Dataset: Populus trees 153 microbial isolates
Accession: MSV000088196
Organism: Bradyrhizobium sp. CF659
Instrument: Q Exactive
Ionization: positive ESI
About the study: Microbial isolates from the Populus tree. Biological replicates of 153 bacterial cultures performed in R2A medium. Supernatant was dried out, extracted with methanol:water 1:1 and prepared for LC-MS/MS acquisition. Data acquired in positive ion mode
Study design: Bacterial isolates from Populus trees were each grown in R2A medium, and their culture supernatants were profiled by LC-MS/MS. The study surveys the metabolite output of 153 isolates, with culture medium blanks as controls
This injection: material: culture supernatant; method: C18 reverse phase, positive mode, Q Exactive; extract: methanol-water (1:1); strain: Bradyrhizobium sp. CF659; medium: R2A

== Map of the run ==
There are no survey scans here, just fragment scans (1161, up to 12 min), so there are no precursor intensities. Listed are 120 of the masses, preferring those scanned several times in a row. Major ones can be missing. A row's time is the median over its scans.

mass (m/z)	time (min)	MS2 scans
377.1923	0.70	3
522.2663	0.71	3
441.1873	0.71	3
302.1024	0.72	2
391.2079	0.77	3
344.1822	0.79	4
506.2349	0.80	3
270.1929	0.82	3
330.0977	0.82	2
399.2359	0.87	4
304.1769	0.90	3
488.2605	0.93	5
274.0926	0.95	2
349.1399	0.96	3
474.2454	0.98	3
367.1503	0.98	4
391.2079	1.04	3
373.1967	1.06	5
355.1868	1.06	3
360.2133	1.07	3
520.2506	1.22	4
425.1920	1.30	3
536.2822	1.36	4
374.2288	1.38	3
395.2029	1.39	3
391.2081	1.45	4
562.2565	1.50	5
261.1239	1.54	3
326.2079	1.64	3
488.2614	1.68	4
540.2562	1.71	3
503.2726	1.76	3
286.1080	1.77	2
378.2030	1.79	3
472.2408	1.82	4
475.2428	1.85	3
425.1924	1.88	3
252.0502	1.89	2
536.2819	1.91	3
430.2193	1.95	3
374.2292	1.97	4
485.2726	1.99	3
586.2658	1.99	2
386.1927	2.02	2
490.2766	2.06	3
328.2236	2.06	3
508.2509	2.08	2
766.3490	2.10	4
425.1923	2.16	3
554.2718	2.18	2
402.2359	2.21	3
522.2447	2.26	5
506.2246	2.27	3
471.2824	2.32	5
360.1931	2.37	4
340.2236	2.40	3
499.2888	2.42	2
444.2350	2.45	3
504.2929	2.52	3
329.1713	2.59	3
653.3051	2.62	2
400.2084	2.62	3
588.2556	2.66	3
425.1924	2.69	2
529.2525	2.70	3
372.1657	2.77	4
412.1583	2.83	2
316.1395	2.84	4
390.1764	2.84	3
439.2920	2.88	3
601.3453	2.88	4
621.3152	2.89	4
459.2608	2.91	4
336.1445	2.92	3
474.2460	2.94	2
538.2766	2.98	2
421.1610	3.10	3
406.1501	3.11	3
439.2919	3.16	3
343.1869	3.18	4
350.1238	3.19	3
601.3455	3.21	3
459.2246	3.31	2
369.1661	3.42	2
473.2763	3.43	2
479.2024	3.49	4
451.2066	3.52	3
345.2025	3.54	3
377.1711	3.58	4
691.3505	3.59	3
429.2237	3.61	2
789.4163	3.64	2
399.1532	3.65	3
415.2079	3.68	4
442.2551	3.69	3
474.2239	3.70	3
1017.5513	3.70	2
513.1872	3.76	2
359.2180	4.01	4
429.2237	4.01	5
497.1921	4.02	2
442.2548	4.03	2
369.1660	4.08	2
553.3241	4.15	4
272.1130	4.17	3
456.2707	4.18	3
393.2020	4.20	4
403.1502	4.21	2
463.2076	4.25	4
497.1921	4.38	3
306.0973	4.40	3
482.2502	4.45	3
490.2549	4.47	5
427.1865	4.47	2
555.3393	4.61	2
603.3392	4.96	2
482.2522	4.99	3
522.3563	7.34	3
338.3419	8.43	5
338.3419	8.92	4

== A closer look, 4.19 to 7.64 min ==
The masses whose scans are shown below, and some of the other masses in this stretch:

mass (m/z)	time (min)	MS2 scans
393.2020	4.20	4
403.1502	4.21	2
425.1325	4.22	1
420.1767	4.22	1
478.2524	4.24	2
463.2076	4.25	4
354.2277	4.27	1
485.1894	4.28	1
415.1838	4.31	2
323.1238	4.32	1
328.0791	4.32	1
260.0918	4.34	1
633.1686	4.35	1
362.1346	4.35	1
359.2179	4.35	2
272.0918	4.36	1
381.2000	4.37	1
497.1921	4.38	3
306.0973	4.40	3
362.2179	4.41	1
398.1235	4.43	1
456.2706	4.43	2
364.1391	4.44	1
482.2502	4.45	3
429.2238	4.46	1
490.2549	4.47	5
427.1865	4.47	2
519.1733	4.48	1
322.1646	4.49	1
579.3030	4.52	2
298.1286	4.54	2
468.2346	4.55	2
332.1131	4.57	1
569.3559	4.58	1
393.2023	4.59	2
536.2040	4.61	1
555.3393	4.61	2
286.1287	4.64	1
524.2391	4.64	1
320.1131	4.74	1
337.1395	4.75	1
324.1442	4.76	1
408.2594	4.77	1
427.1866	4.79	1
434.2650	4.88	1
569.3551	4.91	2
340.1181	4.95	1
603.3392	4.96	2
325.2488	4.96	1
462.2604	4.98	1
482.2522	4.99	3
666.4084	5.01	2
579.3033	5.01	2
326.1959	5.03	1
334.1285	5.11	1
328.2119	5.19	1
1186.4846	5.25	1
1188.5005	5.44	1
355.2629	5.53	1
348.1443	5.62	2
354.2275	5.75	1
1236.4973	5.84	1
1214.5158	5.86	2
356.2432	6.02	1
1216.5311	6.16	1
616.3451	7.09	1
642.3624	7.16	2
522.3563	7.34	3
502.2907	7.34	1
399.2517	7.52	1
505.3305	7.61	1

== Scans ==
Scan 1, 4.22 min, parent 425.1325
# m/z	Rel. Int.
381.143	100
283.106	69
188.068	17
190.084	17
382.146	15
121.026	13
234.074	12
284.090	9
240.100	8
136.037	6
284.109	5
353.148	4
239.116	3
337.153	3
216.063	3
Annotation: Likely formula C20H22N2O7 ([M+Na]+, ion C20H22N2NaO7+). Estimated probability 0.93. Class: Carboxylic acids and derivatives.
Fragment ions:
- 381.143 = C19H22N2NaO5+ loss of CO2
- 284.090 = C14H15NNaO4+
- 283.106 = C14H16N2NaO3+
- 240.100 = C13H15NNaO2+
- 234.074 = C10H13NNaO4+
- 190.084 = C9H13NNaO2+
- 188.068 = C9H11NNaO2+
- 136.037 = C5H7NNaO2+
- 121.026 = C5H6NaO2+

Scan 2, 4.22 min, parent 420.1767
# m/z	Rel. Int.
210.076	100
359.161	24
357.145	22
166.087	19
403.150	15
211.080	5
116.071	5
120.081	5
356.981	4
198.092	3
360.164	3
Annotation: Appears at about the same time as scan 1, and together they fit one molecule, C20H22N2O7, as [M+Na]+ there and [M+NH4]+ here. The ion is then C20H26N3O7+.
Fragment ions:
- 403.150 = C20H23N2O7+ loss of NH3
- 359.161 = C19H23N2O5+ loss of CH3NO2
- 357.145 = C19H21N2O5+ loss of CH5NO2
- 210.076 = C10H12NO4+
- 166.087 = C9H12NO2+
- 116.071 = C5H10NO2+

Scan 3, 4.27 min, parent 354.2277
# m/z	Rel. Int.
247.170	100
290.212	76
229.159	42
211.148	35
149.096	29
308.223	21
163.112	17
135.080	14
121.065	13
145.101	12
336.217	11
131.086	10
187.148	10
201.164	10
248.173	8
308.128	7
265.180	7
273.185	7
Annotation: Composition C19H32NO5+; not identified further. Estimated probability 1.00.
Fragment ions:
- 336.217 = C19H30NO4+ loss of H2O
- 308.223 = C18H30NO3+ loss of CH2O2
- 290.212 = C18H28NO2+ loss of CH2O2 + H2O
- 273.185 = C18H25O2+
- 265.180 = C16H25O3+ loss of C3H7NO2
- 247.170 = C16H23O2+
- 229.159 = C16H21O+
- 211.148 = C16H19+
- 201.164 = C15H21+
- 187.148 = C14H19+
- 163.112 = C11H15O+
- 149.096 = C10H13O+
- 145.101 = C11H13+
- 135.080 = C9H11O+
- 131.086 = C10H11+
- 121.065 = C8H9O+

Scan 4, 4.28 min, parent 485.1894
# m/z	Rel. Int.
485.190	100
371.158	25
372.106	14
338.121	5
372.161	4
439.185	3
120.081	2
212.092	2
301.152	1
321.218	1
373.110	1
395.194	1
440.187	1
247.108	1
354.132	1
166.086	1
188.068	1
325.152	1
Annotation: Likely formula C23H30N2O8 ([M+Na]+, ion C23H30N2NaO8+). Estimated probability 0.87. Class: Carboxylic acids and derivatives. Another ion of the same compound would help confirm this.
Fragment ions:
- 485.190 = C23H30N2NaO8+ (precursor)
- 439.185 = C22H28N2NaO6+ loss of CH2O2
- 395.194 = C21H28N2NaO4+ loss of C2H2O4
- 372.106 = C17H19NNaO7+
- 371.158 = C18H24N2NaO5+
- 338.121 = C14H21NNaO7+
- 301.152 = C15H22N2NaO3+
- 247.108 = C13H15N2O3+
- 212.092 = C10H14NO4+

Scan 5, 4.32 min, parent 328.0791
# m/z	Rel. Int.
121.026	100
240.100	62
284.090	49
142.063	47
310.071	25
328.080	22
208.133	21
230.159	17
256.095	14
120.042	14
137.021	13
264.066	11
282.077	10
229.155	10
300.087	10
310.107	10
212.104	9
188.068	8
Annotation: Likely formula C15H15NO6 ([M+Na]+, ion C15H15NNaO6+). Estimated probability 0.86. Class: Carboxylic acids and derivatives. Another ion of the same compound would help confirm this.
Fragment ions:
- 328.080 = C15H15NNaO6+ (precursor)
- 284.090 = C14H15NNaO4+ loss of CO2
- 256.095 = C13H15NNaO3+ loss of C2O3
- 240.100 = C13H15NNaO2+ loss of C2O4
- 212.104 = C12H15NNaO+
- 188.068 = C9H11NNaO2+
- 142.063 = C8H9NNa+
- 137.021 = C5H6NaO3+
- 121.026 = C5H6NaO2+
- 120.042 = C5H7NNaO+

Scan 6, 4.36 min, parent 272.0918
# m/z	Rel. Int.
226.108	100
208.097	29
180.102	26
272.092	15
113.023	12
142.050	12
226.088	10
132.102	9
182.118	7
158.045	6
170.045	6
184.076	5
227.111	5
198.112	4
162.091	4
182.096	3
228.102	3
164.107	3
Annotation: Low-mass fragments fit 132.102 C6H14NO2+, 113.023 C5H5O3+.

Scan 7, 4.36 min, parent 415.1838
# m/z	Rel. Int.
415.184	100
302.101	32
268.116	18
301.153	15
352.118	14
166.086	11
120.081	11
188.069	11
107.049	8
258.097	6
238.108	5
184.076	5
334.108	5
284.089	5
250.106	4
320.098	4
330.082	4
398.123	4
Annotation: Likely formula C20H28N2O6 ([M+Na]+, ion C20H28N2NaO6+). Estimated probability 0.99.
Fragment ions:
- 415.184 = C20H28N2NaO6+ (precursor)
- 330.082 = C14H15N2NaO6+•
- 320.098 = C13H17N2NaO6+•
- 302.101 = C14H17NNaO5+
- 301.153 = C15H22N2NaO3+
- 284.089 = C14H15NNaO4+
- 268.116 = C11H19NNaO5+
- 258.097 = C11H16NO6+
- 250.106 = C11H17NNaO4+
- 238.108 = C12H16NO4+
- 188.069 = C9H11NNaO2+
- 184.076 = C12H10NO+
- 166.086 = C9H12NO2+
- 107.049 = C7H7O+

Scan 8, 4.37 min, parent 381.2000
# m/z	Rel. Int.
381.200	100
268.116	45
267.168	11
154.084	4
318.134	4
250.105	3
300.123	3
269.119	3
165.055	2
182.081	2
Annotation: Likely formula C17H30N2O6 ([M+Na]+, ion C17H30N2NaO6+). Estimated probability 0.92. Class: Carboxylic acids and derivatives.
Fragment ions:
- 381.200 = C17H30N2NaO6+ (precursor)
- 268.116 = C11H19NNaO5+
- 267.168 = C12H24N2NaO3+
- 250.105 = C11H17NNaO4+
- 154.084 = C6H13NNaO2+

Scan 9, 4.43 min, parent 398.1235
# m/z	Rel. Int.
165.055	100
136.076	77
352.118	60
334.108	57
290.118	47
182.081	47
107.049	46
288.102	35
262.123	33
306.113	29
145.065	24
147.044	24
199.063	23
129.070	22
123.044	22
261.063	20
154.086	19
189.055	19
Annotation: Composition C21H20NO7+; not identified further. Estimated probability 0.97. Class: Carboxylic acids and derivatives.
Fragment ions:
- 352.118 = C20H18NO5+ loss of CH2O2
- 334.108 = C20H16NO4+ loss of CH2O2 + H2O
- 306.113 = C19H16NO3+ loss of C2H4O4
- 290.118 = C19H16NO2+
- 288.102 = C19H14NO2+
- 262.123 = C18H16NO+
- 261.063 = C13H11NO5+•
- 199.063 = C12H9NO2+•
- 189.055 = C11H9O3+
- 182.081 = C9H12NO3+
- 165.055 = C9H9O3+
- 154.086 = C8H12NO2+
- 147.044 = C9H7O2+
- 145.065 = C10H9O+
- 136.076 = C8H10NO+
- 129.070 = C10H9+
- 123.044 = C7H7O2+
- 107.049 = C7H7O+

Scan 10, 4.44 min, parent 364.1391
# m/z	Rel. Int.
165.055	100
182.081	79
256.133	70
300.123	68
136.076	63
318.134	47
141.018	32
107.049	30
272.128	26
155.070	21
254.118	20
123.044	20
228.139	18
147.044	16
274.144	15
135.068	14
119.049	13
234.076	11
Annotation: Composition C18H22NO7+; not identified further. Estimated probability 1.00.
Fragment ions:
- 318.134 = C17H20NO5+ loss of CH2O2
- 300.123 = C17H18NO4+ loss of CH2O2 + H2O
- 274.144 = C16H20NO3+ loss of C2H2O4
- 272.128 = C16H18NO3+ loss of C2H4O4
- 256.133 = C16H18NO2+
- 254.118 = C16H16NO2+
- 234.076 = C12H12NO4+
- 228.139 = C15H18NO+
- 182.081 = C9H12NO3+
- 165.055 = C9H9O3+
- 155.070 = C8H11O3+
- 147.044 = C9H7O2+
- 141.018 = C6H5O4+
- 136.076 = C8H10NO+
- 135.068 = C8H9NO+•
- 123.044 = C7H7O2+
- 119.049 = C8H7O+
- 107.049 = C7H7O+

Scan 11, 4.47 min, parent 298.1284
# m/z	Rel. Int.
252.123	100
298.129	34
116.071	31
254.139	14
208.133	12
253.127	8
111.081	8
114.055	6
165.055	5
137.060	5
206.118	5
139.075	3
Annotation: Composition C14H20NO6+; not identified further. Estimated probability 1.00. Class: Carboxylic acids and derivatives.
Fragment ions:
- 298.129 = C14H20NO6+ (precursor)
- 254.139 = C13H20NO4+ loss of CO2
- 252.123 = C13H18NO4+ loss of CH2O2
- 208.133 = C12H18NO2+ loss of C2H2O4
- 206.118 = C12H16NO2+ loss of C2H4O4
- 165.055 = C9H9O3+
- 137.060 = C8H9O2+
- 116.071 = C5H10NO2+
- 114.055 = C5H8NO2+
- 111.081 = C7H11O+

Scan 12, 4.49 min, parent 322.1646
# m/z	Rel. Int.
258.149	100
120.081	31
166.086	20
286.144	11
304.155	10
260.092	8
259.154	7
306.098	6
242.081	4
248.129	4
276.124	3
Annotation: Likely formula C17H23NO5 ([M+H]+, ion C17H24NO5+). Estimated probability 0.98.
Fragment ions:
- 304.155 = C17H22NO4+ loss of H2O
- 286.144 = C17H20NO3+ loss of 2 H2O
- 260.092 = C14H14NO4+
- 258.149 = C16H20NO2+ loss of CH2O2 + H2O
- 166.086 = C9H12NO2+

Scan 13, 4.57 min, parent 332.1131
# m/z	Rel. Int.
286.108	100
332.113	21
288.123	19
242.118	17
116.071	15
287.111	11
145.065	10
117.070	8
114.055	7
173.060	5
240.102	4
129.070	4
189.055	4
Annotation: Likely formula C17H17NO6 ([M+H]+, ion C17H18NO6+). Estimated probability 0.87. Class: Carboxylic acids and derivatives.
Fragment ions:
- 332.113 = C17H18NO6+ (precursor)
- 288.123 = C16H18NO4+ loss of CO2
- 286.108 = C16H16NO4+ loss of CH2O2
- 242.118 = C15H16NO2+ loss of C2H2O4
- 240.102 = C15H14NO2+ loss of C2H4O4
- 173.060 = C11H9O2+
- 145.065 = C10H9O+
- 117.070 = C9H9+
- 116.071 = C5H10NO2+
- 114.055 = C5H8NO2+

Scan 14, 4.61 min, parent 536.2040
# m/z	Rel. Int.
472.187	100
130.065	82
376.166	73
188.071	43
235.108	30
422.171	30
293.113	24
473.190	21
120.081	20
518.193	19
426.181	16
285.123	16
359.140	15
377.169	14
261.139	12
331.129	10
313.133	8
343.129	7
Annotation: Likely formula C28H29N3O8 ([M+H]+, ion C28H30N3O8+). Estimated probability 0.99. Class: Carboxylic acids and derivatives.
Fragment ions:
- 518.193 = C28H28N3O7+ loss of H2O
- 472.187 = C27H26N3O5+ loss of CH2O2 + H2O
- 426.181 = C26H24N3O3+
- 422.171 = C23H24N3O5+
- 376.166 = C22H22N3O3+
- 359.140 = C22H19N2O3+
- 343.129 = C18H19N2O5+
- 331.129 = C17H19N2O5+
- 313.133 = C21H17N2O+
- 293.113 = C14H17N2O5+
- 285.123 = C16H17N2O3+
- 261.139 = C18H17N2+
- 235.108 = C12H15N2O3+
- 188.071 = C11H10NO2+
- 130.065 = C9H8N+

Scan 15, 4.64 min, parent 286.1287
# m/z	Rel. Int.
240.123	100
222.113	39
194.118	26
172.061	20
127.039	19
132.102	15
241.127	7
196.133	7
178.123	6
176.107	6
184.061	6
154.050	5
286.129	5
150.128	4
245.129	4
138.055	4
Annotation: Likely formula C13H19NO6 ([M+H]+, ion C13H20NO6+). Estimated probability 0.98. Class: Carboxylic acids and derivatives.
Fragment ions:
- 286.129 = C13H20NO6+ (precursor)
- 240.123 = C12H18NO4+ loss of CH2O2
- 222.113 = C12H16NO3+ loss of CH2O2 + H2O
- 196.133 = C11H18NO2+ loss of C2H2O4
- 194.118 = C11H16NO2+ loss of C2H4O4
- 184.061 = C8H10NO4+
- 178.123 = C11H16NO+
- 176.107 = C11H14NO+
- 172.061 = C7H10NO4+
- 154.050 = C7H8NO3+
- 150.128 = C10H16N+
- 132.102 = C6H14NO2+
- 127.039 = C6H7O3+

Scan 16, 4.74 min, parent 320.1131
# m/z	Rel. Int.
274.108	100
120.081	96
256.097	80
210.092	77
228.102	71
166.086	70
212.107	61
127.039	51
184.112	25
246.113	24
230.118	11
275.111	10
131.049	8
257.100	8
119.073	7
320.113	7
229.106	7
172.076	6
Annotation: Composition C16H18NO6+; not identified further. Estimated probability 1.00. Class: Carboxylic acids and derivatives.
Fragment ions:
- 320.113 = C16H18NO6+ (precursor)
- 274.108 = C15H16NO4+ loss of CH2O2
- 256.097 = C15H14NO3+ loss of CH2O2 + H2O
- 246.113 = C14H16NO3+ loss of C2H2O3
- 230.118 = C14H16NO2+ loss of C2H2O4
- 228.102 = C14H14NO2+ loss of C2H4O4
- 212.107 = C14H14NO+
- 210.092 = C14H12NO+
- 184.112 = C13H14N+
- 172.076 = C11H10NO+
- 166.086 = C9H12NO2+
- 131.049 = C9H7O+
- 127.039 = C6H7O3+

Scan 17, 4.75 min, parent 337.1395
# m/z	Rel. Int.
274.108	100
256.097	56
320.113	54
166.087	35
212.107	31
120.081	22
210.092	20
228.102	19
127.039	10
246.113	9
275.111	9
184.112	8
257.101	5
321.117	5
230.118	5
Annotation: Composition C16H21N2O6+; not identified further. Estimated probability 1.00. Class: Carboxylic acids and derivatives.
Fragment ions:
- 320.113 = C16H18NO6+ loss of NH3
- 274.108 = C15H16NO4+ loss of CH5NO2
- 256.097 = C15H14NO3+
- 246.113 = C14H16NO3+ loss of C2H5NO3
- 230.118 = C14H16NO2+
- 228.102 = C14H14NO2+
- 212.107 = C14H14NO+
- 210.092 = C14H12NO+
- 184.112 = C13H14N+
- 166.087 = C9H12NO2+
- 127.039 = C6H7O3+

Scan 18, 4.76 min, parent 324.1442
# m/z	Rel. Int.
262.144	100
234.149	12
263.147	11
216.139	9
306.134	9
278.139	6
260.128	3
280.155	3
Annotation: Composition C16H22NO6+; not identified further. Estimated probability 0.99.
Fragment ions:
- 306.134 = C16H20NO5+ loss of H2O
- 278.139 = C15H20NO4+ loss of CH2O2
- 262.144 = C15H20NO3+ loss of CH2O3
- 234.149 = C14H20NO2+ loss of C2H2O4
- 216.139 = C14H18NO+

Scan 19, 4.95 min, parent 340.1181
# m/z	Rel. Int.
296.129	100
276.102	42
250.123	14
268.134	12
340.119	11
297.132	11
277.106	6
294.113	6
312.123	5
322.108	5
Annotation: Likely formula C19H17NO5 ([M+H]+, ion C19H18NO5+). Estimated probability 0.83.
Structure candidates for C19H17NO5 [M+H]+, most likely first:
- 0.08 O=C(O)C(=O)N(c1ccccc1C(=O)O)c1cccc2c1CCCC2
- 0.04 O=C(O)C1C2C=CC3(O2)C1C(=O)N1c2ccccc2C2OCCC2C13
- 0.88 something else
Fragment ions:
- 340.119 = C19H18NO5+ (precursor)
- 322.108 = C19H16NO4+ loss of H2O
- 312.123 = C18H18NO4+ loss of CO
- 296.129 = C18H18NO3+ loss of CO2
- 294.113 = C18H16NO3+ loss of CH2O2
- 276.102 = C18H14NO2+ loss of CH2O2 + H2O
- 268.134 = C17H18NO2+ loss of C2O3
- 250.123 = C17H16NO+ loss of C2H2O4

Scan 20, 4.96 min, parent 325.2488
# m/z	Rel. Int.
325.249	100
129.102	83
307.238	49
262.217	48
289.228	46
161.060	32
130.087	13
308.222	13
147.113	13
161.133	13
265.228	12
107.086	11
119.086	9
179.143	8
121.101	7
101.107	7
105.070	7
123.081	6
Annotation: Likely formula C18H32N2O3 ([M+H]+, ion C18H33N2O3+). Estimated probability 0.92.
Fragment ions:
- 325.249 = C18H33N2O3+ (precursor)
- 308.222 = C18H30NO3+ loss of NH3
- 307.238 = C18H31N2O2+ loss of H2O
- 289.228 = C18H29N2O+ loss of 2 H2O
- 265.228 = C16H29N2O+ loss of C2H4O2
- 262.217 = C17H28NO+ loss of CH5NO2
- 179.143 = C12H19O+
- 161.133 = C12H17+
- 161.060 = C10H9O2+
- 147.113 = C6H15N2O2+
- 130.087 = C6H12NO2+
- 123.081 = C8H11O+
- 121.101 = C9H13+
- 119.086 = C9H11+
- 107.086 = C8H11+
- 105.070 = C8H9+
- 101.107 = C5H13N2+

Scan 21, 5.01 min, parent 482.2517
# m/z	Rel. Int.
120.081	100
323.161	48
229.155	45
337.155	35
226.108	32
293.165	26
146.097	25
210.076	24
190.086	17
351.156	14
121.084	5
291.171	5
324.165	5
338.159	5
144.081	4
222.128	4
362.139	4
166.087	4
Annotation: Best ion formula, uncertain: C28H36NO6+. This scan alone may not settle the call. Estimated probability 0.70.
Fragment ions:
- 226.108 = C11H16NO4+
- 210.076 = C10H12NO4+
- 190.086 = C11H12NO2+
- 146.097 = C10H12N+

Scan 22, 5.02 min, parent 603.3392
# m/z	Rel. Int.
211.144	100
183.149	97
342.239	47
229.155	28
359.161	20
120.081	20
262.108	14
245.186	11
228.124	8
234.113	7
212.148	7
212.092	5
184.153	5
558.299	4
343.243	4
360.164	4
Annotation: Formula candidates: C31H47N4O8+, score 0.12.

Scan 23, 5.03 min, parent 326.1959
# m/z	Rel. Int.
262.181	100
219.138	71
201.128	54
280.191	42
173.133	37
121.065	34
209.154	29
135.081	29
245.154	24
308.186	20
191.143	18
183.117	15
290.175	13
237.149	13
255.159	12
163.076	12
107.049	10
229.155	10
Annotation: Composition C17H28NO5+; not identified further. Estimated probability 0.99.
Fragment ions:
- 308.186 = C17H26NO4+ loss of H2O
- 290.175 = C17H24NO3+ loss of 2 H2O
- 280.191 = C16H26NO3+ loss of CH2O2
- 262.181 = C16H24NO2+ loss of CH2O2 + H2O
- 255.159 = C14H23O4+ loss of C3H5NO
- 245.154 = C16H21O2+
- 237.149 = C14H21O3+ loss of C3H7NO2
- 219.138 = C14H19O2+
- 209.154 = C13H21O2+
- 201.128 = C14H17O+
- 191.143 = C13H19O+
- 183.117 = C14H15+
- 173.133 = C13H17+
- 163.076 = C10H11O2+
- 135.081 = C9H11O+
- 121.065 = C8H9O+
- 107.049 = C7H7O+

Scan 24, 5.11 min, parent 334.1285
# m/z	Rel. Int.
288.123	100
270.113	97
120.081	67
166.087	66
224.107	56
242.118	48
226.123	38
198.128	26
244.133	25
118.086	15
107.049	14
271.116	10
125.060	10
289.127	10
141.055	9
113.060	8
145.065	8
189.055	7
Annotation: Likely formula C17H19NO6 ([M+H]+, ion C17H20NO6+). Estimated probability 0.99. Class: Carboxylic acids and derivatives.
Fragment ions:
- 288.123 = C16H18NO4+ loss of CH2O2
- 270.113 = C16H16NO3+ loss of CH2O2 + H2O
- 244.133 = C15H18NO2+ loss of C2H2O4
- 242.118 = C15H16NO2+ loss of C2H4O4
- 226.123 = C15H16NO+
- 224.107 = C15H14NO+
- 198.128 = C14H16N+
- 189.055 = C11H9O3+
- 166.087 = C9H12NO2+
- 145.065 = C10H9O+
- 141.055 = C7H9O3+
- 125.060 = C7H9O2+
- 118.086 = C5H12NO2+
- 113.060 = C6H9O2+
- 107.049 = C7H7O+

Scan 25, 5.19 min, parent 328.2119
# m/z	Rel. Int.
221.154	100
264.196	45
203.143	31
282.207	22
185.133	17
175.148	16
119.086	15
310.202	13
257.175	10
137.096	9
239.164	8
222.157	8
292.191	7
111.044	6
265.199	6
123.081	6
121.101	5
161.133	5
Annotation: Composition C17H30NO5+; not identified further. Estimated probability 1.00.
Fragment ions:
- 310.202 = C17H28NO4+ loss of H2O
- 292.191 = C17H26NO3+ loss of 2 H2O
- 282.207 = C16H28NO3+ loss of CH2O2
- 264.196 = C16H26NO2+ loss of CH2O2 + H2O
- 257.175 = C14H25O4+ loss of C3H5NO
- 239.164 = C14H23O3+ loss of C3H7NO2
- 221.154 = C14H21O2+
- 203.143 = C14H19O+
- 185.133 = C14H17+
- 175.148 = C13H19+
- 161.133 = C12H17+
- 137.096 = C9H13O+
- 123.081 = C8H11O+
- 121.101 = C9H13+
- 119.086 = C9H11+
- 111.044 = C6H7O2+

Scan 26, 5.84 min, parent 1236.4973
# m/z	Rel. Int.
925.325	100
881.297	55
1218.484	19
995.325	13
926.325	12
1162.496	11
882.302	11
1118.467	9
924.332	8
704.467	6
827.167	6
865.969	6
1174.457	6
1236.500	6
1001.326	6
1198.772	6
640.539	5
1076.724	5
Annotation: Precursor loses H2O to 1218.484, C2H2O3 to 1162.496.

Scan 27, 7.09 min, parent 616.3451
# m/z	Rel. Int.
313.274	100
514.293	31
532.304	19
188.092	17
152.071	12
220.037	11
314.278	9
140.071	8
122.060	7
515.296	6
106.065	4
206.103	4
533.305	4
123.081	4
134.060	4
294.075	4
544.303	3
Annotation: Likely formula C27H54NO12P ([M+H]+, ion C27H55NO12P+). Estimated probability 0.90. Class: Glycerophospholipids.
Structure candidates for C27H54NO12P [M+H]+, most likely first:
- 0.41 CCCCCCCCCCCCCCCC(=O)OCC(O)COP(=O)(O)OCCNCC1(O)OCC(O)C(O)C1O
- 0.13 CCCCCCCCCCCCCCCC(=O)OC(CO)COP(=O)(O)OCCNCC1(O)OCC(O)C(O)C1O
- 0.46 something else
Fragment ions:
- 532.304 = C26H47NO8P+
- 514.293 = C26H45NO7P+
- 313.274 = C19H37O3+
- 220.037 = C7H11NO5P+
- 188.092 = C8H14NO4+
- 152.071 = C8H10NO2+
- 140.071 = C7H10NO2+
- 122.060 = C7H8NO+
- 106.065 = C7H8N+

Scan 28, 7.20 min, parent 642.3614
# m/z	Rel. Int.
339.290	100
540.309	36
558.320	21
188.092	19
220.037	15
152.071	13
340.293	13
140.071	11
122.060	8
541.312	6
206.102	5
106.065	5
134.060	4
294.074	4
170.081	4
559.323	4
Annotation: Low-mass fragments fit 152.071 C8H10NO2+, 140.071 C7H10NO2+, 122.060 C7H8NO+.

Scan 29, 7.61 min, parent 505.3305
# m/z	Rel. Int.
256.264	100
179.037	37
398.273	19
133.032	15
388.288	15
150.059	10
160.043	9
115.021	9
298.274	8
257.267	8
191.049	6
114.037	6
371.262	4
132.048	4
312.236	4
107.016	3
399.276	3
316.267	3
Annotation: Likely formula C25H48N2O6S ([M+H]+, ion C25H49N2O6S+). Estimated probability 0.79.
Structure candidates for C25H48N2O6S [M+H]+, most likely first:
- 0.15 CCCCCCCCCCCCCCCC(=O)NC(CSCC(O)CO)C(=O)NC(C)C(=O)O (in silico)
- 0.85 something else
Fragment ions:
- 398.273 = C22H40NO3S+
- 388.288 = C21H42NO3S+
- 371.262 = C21H39O3S+
- 298.274 = C18H36NO2+
- 256.264 = C16H34NO+
- 179.037 = C6H11O4S+
- 160.043 = C6H10NO2S+
- 150.059 = C5H12NO2S+
- 133.032 = C5H9O2S+
- 132.048 = C5H10NOS+
- 115.021 = C5H7OS+
- 114.037 = C5H8NS+

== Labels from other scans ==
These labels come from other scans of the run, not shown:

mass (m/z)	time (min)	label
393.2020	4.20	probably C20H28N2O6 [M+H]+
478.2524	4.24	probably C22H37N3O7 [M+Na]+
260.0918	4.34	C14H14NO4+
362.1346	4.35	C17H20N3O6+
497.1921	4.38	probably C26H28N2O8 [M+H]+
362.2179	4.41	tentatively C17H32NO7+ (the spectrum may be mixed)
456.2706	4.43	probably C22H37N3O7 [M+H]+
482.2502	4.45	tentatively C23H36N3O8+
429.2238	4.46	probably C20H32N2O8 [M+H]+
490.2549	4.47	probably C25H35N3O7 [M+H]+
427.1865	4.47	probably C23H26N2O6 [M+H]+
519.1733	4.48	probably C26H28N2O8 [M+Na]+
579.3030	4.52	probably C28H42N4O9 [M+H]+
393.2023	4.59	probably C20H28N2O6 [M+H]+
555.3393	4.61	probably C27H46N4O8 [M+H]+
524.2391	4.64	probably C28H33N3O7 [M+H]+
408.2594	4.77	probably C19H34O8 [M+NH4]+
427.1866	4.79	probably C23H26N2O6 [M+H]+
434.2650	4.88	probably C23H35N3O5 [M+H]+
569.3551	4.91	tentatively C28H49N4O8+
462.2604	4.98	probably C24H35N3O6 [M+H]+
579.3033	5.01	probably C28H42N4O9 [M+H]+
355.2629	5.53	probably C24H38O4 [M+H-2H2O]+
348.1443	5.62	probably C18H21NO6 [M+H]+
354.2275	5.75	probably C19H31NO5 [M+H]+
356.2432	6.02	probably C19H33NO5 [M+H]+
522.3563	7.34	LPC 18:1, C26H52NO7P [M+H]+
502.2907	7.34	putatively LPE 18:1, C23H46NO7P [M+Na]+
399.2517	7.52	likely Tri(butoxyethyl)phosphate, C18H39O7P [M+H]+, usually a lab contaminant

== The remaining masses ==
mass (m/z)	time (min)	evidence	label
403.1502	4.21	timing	probably [M+H]+ of the molecule that gives 425.1325 (C20H22N2O7)
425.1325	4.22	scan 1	probably C20H22N2O7 [M+Na]+
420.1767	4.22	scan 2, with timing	probably [M+NH4]+ of the molecule that gives 425.1325 (C20H22N2O7)
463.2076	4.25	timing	probably [M+H]+ of the molecule that gives 485.1894 (C23H30N2O8)
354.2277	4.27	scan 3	C19H32NO5+
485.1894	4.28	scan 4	probably C23H30N2O8 [M+Na]+
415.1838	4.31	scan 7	probably C20H28N2O6 [M+Na]+
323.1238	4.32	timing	probably [M+NH4]+ of the molecule that gives 328.0791 (C15H15NO6)
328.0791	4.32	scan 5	probably C15H15NO6 [M+Na]+
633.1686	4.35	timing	probably [2M+Na]+ of the molecule that gives 328.0791 (C15H15NO6)
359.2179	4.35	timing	probably [M+H]+ of the molecule that gives 381.2000 (C17H30N2O6)
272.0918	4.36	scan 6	unknown
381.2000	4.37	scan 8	probably C17H30N2O6 [M+Na]+
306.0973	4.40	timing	probably [M+H]+ of the molecule that gives 328.0791 (C15H15NO6)
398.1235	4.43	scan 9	C21H20NO7+
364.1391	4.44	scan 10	C18H22NO7+
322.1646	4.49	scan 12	probably C17H23NO5 [M+H]+
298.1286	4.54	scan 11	C14H20NO6+
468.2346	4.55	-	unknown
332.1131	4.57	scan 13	probably C17H17NO6 [M+H]+
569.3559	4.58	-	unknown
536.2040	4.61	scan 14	probably C28H29N3O8 [M+H]+
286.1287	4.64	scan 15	probably C13H19NO6 [M+H]+
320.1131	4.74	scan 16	C16H18NO6+
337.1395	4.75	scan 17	C16H21N2O6+
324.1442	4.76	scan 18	C16H22NO6+
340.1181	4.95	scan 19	probably C19H17NO5 [M+H]+
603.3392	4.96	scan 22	unknown
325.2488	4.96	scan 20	probably C18H32N2O3 [M+H]+
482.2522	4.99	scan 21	tentatively C28H36NO6+
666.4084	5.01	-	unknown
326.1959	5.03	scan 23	C17H28NO5+
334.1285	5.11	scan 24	probably C17H19NO6 [M+H]+
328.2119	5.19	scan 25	C17H30NO5+
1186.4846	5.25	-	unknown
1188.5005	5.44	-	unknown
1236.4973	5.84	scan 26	unknown
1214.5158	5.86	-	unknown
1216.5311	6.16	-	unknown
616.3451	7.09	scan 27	probably C27H54NO12P [M+H]+
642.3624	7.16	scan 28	unknown
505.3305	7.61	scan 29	probably C25H48N2O6S [M+H]+

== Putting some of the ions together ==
- At 4.22 min, 3 masses probably come from one molecule, C20H22N2O7: 425.1325 [M+Na]+, 403.1502 [M+H]+ and 420.1767 [M+NH4]+.
- At 4.28 min, 2 masses probably come from one molecule, C23H30N2O8: 485.1894 [M+Na]+ and 463.2076 [M+H]+.
- At 4.32 min, 4 masses probably come from one molecule, C15H15NO6: 328.0791 [M+Na]+, 306.0973 [M+H]+, 323.1238 [M+NH4]+ and 633.1686 [2M+Na]+.
- At 4.37 min, 2 masses probably come from one molecule, C17H30N2O6: 381.2000 [M+Na]+ and 359.2179 [M+H]+.